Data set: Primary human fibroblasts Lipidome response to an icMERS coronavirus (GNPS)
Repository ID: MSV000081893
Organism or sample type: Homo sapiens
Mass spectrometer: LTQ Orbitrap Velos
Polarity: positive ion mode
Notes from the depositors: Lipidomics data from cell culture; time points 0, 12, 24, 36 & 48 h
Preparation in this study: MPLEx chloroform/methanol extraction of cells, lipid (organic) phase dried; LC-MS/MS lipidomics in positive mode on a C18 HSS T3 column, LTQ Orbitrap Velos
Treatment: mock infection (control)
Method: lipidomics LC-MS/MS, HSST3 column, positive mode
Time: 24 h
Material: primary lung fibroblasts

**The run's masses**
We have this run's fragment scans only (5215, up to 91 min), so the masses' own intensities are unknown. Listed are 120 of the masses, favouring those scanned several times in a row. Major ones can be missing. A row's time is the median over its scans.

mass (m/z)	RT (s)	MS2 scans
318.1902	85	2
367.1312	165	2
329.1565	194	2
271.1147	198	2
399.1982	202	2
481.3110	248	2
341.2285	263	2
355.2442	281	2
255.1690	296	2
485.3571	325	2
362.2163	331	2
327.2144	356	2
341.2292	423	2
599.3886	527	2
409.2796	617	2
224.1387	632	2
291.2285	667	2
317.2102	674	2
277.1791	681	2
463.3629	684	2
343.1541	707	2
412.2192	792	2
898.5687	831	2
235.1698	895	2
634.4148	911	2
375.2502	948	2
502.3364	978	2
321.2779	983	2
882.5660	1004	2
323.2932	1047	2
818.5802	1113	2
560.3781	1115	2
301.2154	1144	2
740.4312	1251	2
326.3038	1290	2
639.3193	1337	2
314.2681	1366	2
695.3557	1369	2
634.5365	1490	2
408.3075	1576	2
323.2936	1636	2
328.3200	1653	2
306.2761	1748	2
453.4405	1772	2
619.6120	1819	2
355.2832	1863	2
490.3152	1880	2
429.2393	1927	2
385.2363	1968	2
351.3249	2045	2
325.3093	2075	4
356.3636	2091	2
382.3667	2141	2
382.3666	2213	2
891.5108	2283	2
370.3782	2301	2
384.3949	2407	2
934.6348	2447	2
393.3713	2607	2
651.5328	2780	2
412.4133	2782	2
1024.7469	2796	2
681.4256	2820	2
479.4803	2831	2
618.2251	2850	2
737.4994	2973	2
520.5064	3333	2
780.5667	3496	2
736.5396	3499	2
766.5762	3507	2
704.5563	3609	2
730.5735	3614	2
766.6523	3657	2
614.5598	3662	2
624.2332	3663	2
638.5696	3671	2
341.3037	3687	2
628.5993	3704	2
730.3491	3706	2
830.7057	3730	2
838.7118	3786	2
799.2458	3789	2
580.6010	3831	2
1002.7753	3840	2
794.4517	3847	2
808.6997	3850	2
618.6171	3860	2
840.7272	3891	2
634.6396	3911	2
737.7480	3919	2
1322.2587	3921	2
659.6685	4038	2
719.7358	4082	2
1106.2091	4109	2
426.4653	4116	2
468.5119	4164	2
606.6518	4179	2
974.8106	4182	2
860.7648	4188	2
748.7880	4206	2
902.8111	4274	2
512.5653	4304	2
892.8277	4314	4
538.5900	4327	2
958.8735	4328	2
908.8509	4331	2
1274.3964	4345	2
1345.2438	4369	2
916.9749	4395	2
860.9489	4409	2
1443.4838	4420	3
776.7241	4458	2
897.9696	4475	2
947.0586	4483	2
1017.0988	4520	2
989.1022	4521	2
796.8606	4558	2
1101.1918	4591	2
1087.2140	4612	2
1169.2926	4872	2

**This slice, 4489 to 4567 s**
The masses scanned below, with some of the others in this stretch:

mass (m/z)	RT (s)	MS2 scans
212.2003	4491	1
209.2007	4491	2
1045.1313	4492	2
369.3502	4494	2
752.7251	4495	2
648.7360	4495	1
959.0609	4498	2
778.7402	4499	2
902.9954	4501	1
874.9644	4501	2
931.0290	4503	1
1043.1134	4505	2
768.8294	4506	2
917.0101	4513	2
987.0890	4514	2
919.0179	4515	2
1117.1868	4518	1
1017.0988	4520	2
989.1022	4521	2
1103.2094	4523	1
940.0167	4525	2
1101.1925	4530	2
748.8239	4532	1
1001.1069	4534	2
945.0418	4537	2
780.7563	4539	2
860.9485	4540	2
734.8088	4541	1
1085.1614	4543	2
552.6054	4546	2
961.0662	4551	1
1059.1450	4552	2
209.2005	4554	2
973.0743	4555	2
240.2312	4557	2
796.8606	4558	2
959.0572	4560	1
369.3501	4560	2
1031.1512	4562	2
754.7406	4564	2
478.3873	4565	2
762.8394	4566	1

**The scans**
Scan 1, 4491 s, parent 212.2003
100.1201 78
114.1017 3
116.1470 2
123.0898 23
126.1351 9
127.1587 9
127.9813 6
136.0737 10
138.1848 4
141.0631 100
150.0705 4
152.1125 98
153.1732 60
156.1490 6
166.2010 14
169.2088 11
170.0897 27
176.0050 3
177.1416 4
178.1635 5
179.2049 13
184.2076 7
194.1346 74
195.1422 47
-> Best ion formula, uncertain: C13H26NO+. Some main peaks are unassigned, so the spectrum may be mixed.

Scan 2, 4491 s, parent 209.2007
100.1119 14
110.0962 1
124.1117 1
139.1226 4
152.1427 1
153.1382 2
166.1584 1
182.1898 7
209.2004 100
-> Ion C13H25N2+, likely [M+H]+ of C13H24N2; structure open. Confidence 0.82.
Annotated peaks:
- m/z 100.1119 C6H14N+
- m/z 110.0962 C7H12N+ (loss of C6H13N)
- m/z 139.1226 C8H15N2+ (loss of C5H10)
- m/z 152.1427 C10H18N+ (loss of C3H7N)
- m/z 153.1382 C9H17N2+ (loss of C4H8)
- m/z 166.1584 C11H20N+ (loss of C2H5N)
- m/z 182.1898 C12H24N+ (loss of HCN)
- m/z 209.2004 C13H25N2+ precursor

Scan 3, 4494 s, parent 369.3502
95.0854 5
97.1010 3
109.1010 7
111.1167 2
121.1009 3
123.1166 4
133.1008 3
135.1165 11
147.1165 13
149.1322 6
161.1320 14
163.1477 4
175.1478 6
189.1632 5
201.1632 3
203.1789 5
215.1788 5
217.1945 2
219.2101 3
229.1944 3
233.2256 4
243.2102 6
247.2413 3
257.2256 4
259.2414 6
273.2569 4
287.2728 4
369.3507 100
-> Ion formula C27H45+; adduct and structure open. Confidence 1.00.
Annotated peaks:
- m/z 95.0854 C7H11+
- m/z 97.1010 C7H13+
- m/z 109.1010 C8H13+
- m/z 111.1167 C8H15+
- m/z 121.1009 C9H13+
- m/z 123.1166 C9H15+
- m/z 133.1008 C10H13+
- m/z 135.1165 C10H15+
- m/z 147.1165 C11H15+
- m/z 149.1322 C11H17+
- m/z 161.1320 C12H17+
- m/z 163.1477 C12H19+
- m/z 175.1478 C13H19+
- m/z 189.1632 C14H21+
- m/z 201.1632 C15H21+
- m/z 203.1789 C15H23+
- m/z 215.1788 C16H23+
- m/z 217.1945 C16H25+
- m/z 219.2101 C16H27+
- m/z 229.1944 C17H25+
- m/z 233.2256 C17H29+
- m/z 243.2102 C18H27+
- m/z 247.2413 C18H31+
- m/z 257.2256 C19H29+
- m/z 259.2414 C19H31+
- m/z 273.2569 C20H33+ (loss of C7H12)
- m/z 287.2728 C21H35+ (loss of C6H10)
- m/z 369.3507 C27H45+ precursor

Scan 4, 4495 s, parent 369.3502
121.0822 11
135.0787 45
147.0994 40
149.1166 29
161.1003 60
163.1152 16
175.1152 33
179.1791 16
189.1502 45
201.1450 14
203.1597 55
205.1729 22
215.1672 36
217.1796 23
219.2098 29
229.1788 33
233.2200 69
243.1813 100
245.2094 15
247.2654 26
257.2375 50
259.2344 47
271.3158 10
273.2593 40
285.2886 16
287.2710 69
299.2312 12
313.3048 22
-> Ion formula C27H45+; adduct and structure open. A better scan would help confirm this. Some main peaks are unassigned, so the spectrum may be mixed.

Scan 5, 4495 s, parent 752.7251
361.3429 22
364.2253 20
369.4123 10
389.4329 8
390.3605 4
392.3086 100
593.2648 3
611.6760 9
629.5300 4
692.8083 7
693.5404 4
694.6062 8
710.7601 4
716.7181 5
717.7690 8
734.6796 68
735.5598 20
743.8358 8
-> Best ion formula, uncertain: C51H94NO2+.

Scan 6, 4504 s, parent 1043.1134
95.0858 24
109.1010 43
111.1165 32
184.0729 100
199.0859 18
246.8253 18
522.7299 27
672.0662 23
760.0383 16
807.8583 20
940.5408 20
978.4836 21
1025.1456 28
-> Fragments with one fitting formula: 111.1165 C8H15+, 109.1010 C8H13+, 95.0858 C7H11+.

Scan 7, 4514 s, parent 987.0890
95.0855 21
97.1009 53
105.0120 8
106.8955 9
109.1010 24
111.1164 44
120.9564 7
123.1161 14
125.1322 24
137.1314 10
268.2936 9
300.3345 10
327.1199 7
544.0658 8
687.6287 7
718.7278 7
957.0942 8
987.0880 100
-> Fragments with one fitting formula: 137.1314 C10H17+, 125.1322 C9H17+, 123.1161 C9H15+, 111.1164 C8H15+, 109.1010 C8H13+, 97.1009 C7H13+, 95.0855 C7H11+.

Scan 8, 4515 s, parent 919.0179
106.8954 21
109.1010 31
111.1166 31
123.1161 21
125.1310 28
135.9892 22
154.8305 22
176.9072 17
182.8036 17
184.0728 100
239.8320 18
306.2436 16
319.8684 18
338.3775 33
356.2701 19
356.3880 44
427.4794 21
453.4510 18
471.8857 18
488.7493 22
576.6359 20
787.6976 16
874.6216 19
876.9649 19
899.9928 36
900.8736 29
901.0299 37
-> Fragments with one fitting formula: 123.1161 C9H15+, 111.1166 C8H15+, 109.1010 C8H13+.

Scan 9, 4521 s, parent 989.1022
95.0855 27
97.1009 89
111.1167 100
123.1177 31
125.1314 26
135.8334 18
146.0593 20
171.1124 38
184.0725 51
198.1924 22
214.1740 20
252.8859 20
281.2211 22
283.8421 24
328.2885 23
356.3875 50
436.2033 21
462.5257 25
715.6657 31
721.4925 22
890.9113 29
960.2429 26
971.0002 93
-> Fragments with one fitting formula: 171.1124 C8H15N2O2+, 125.1314 C9H17+, 111.1167 C8H15+, 97.1009 C7H13+, 95.0855 C7H11+.

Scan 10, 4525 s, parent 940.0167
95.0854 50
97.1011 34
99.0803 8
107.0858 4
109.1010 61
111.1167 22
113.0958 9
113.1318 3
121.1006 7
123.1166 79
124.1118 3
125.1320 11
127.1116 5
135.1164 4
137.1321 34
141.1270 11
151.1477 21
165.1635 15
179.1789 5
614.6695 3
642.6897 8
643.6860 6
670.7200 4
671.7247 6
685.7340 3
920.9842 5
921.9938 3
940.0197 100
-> Fragments with one fitting formula: 165.1635 C12H21+, 151.1477 C11H19+, 137.1321 C10H17+, 135.1164 C10H15+, 127.1116 C8H15O+, 125.1320 C9H17+, 123.1166 C9H15+, 121.1006 C9H13+, 113.0958 C7H13O+, 111.1167 C8H15+, 109.1010 C8H13+, 107.0858 C8H11+, 99.0803 C6H11O+, 97.1011 C7H13+, 95.0854 C7H11+.

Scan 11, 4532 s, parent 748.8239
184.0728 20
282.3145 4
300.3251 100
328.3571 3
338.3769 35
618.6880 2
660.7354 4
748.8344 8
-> Level 4: C51H106NO+.
Annotated peaks:
- m/z 300.3251 C19H42NO+
- m/z 338.3769 C23H48N+

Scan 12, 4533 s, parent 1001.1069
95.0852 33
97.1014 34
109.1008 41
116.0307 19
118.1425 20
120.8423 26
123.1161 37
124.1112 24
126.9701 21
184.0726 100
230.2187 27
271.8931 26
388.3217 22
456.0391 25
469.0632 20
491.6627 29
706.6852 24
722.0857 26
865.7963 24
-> Fragments with one fitting formula: 124.1112 C8H14N+, 123.1161 C9H15+, 109.1008 C8H13+, 97.1014 C7H13+, 95.0852 C7H11+.

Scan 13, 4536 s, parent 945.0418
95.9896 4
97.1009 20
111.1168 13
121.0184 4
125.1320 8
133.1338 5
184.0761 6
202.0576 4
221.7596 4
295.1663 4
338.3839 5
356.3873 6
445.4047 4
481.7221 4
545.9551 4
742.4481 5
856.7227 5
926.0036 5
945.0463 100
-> Fragments with one fitting formula: 133.1338 C6H17N2O+, 125.1320 C9H17+, 111.1168 C8H15+, 97.1009 C7H13+.

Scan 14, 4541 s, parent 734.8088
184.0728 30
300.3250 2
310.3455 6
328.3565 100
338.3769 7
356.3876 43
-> Candidate ion formulas, none certain: C50H104NO+ 0.79. Under C50H104NO+: fragment formulas: 356.3876 C23H50NO+, 338.3769 C23H48N+, 328.3565 C21H46NO+, 310.3455 C21H44N+.

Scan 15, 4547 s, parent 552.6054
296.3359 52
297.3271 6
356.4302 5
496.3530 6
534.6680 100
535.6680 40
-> Reads as inorganic or metal-containing ion. Confidence 0.80.

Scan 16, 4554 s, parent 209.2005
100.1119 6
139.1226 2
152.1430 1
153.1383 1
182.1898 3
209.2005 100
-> Ion C13H25N2+, likely [M+H]+ of C13H24N2; structure open. Confidence 0.82.
Annotated peaks:
- m/z 100.1119 C6H14N+
- m/z 139.1226 C8H15N2+ (loss of C5H10)
- m/z 152.1430 C10H18N+ (loss of C3H7N)
- m/z 153.1383 C9H17N2+ (loss of C4H8)
- m/z 182.1898 C12H24N+ (loss of HCN)
- m/z 209.2005 C13H25N2+ precursor

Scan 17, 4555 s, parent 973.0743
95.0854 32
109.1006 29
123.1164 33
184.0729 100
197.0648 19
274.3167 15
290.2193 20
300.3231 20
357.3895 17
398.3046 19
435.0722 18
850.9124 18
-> Fragments with one fitting formula: 123.1164 C9H15+, 109.1006 C8H13+, 95.0854 C7H11+.

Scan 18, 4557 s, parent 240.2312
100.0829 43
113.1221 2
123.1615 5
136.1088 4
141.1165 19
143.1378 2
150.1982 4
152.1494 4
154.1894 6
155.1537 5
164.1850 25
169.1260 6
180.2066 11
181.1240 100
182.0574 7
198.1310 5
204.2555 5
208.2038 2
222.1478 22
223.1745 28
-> Best ion formula, uncertain: C15H30NO+. Some main peaks are unassigned, so the spectrum may be mixed.

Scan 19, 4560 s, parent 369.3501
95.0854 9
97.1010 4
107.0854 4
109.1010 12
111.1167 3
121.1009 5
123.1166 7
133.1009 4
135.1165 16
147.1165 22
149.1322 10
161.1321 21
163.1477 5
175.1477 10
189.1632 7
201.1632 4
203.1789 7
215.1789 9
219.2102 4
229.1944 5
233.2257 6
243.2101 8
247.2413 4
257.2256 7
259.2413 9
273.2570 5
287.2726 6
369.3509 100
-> Ion formula C27H45+; adduct and structure open. Confidence 1.00.
Annotated peaks:
- m/z 95.0854 C7H11+
- m/z 97.1010 C7H13+
- m/z 107.0854 C8H11+
- m/z 109.1010 C8H13+
- m/z 111.1167 C8H15+
- m/z 121.1009 C9H13+
- m/z 123.1166 C9H15+
- m/z 133.1009 C10H13+
- m/z 135.1165 C10H15+
- m/z 147.1165 C11H15+
- m/z 149.1322 C11H17+
- m/z 161.1321 C12H17+
- m/z 163.1477 C12H19+
- m/z 175.1477 C13H19+
- m/z 189.1632 C14H21+
- m/z 201.1632 C15H21+
- m/z 203.1789 C15H23+
- m/z 215.1789 C16H23+
- m/z 219.2102 C16H27+
- m/z 229.1944 C17H25+
- m/z 233.2257 C17H29+
- m/z 243.2101 C18H27+
- m/z 247.2413 C18H31+
- m/z 257.2256 C19H29+
- m/z 259.2413 C19H31+
- m/z 273.2570 C20H33+ (loss of C7H12)
- m/z 287.2726 C21H35+ (loss of C6H10)
- m/z 369.3509 C27H45+ precursor

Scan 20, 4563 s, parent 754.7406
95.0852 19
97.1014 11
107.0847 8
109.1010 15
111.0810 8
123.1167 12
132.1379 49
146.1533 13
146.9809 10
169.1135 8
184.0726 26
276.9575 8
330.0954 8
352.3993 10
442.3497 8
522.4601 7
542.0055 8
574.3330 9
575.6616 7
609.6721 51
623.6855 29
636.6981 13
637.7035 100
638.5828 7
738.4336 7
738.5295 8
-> Fragments with one fitting formula: 146.1533 C8H20NO+, 132.1379 C7H18NO+, 123.1167 C9H15+, 111.0810 C7H11O+, 109.1010 C8H13+, 107.0847 C8H11+, 97.1014 C7H13+, 95.0852 C7H11+.

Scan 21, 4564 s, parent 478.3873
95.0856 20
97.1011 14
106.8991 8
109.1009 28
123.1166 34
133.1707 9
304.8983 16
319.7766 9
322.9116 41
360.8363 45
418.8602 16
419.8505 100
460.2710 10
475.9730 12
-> Best ion formula, uncertain: C29H52NO4+. This ion alone may not settle the call.

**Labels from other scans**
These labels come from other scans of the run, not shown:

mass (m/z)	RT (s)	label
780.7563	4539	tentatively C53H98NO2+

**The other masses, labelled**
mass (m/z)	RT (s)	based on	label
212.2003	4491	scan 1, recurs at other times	tentatively C13H26NO+ (the spectrum may be mixed) (perhaps background, or a peak's tail)
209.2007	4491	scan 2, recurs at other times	probably C13H24N2 [M+H]+ (perhaps background, or a peak's tail)
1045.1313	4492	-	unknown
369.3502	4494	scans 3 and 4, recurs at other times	C27H45+ (perhaps background, or a peak's tail)
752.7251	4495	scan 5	tentatively C51H94NO2+
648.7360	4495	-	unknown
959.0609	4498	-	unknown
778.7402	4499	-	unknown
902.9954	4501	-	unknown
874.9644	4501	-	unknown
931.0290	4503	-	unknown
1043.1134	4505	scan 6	unknown
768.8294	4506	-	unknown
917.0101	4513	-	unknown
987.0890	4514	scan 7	unknown
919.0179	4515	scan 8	unknown
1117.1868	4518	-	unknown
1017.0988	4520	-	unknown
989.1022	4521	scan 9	unknown
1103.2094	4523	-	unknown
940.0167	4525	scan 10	unknown
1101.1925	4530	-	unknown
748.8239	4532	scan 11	C51H106NO+
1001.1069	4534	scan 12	unknown
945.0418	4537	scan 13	unknown
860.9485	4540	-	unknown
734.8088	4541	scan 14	unknown
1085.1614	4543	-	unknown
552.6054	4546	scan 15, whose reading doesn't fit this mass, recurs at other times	unknown (perhaps background, or a peak's tail)
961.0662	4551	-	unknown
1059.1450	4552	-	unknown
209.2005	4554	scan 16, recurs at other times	probably C13H24N2 [M+H]+ (perhaps background, or a peak's tail)
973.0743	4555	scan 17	unknown
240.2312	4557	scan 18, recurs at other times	tentatively C15H30NO+ (the spectrum may be mixed) (perhaps background, or a peak's tail)
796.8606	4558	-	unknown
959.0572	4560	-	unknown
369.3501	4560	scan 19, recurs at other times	C27H45+ (perhaps background, or a peak's tail)
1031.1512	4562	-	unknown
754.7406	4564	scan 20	unknown
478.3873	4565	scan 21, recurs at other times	tentatively C29H52NO4+ (perhaps background, or a peak's tail)
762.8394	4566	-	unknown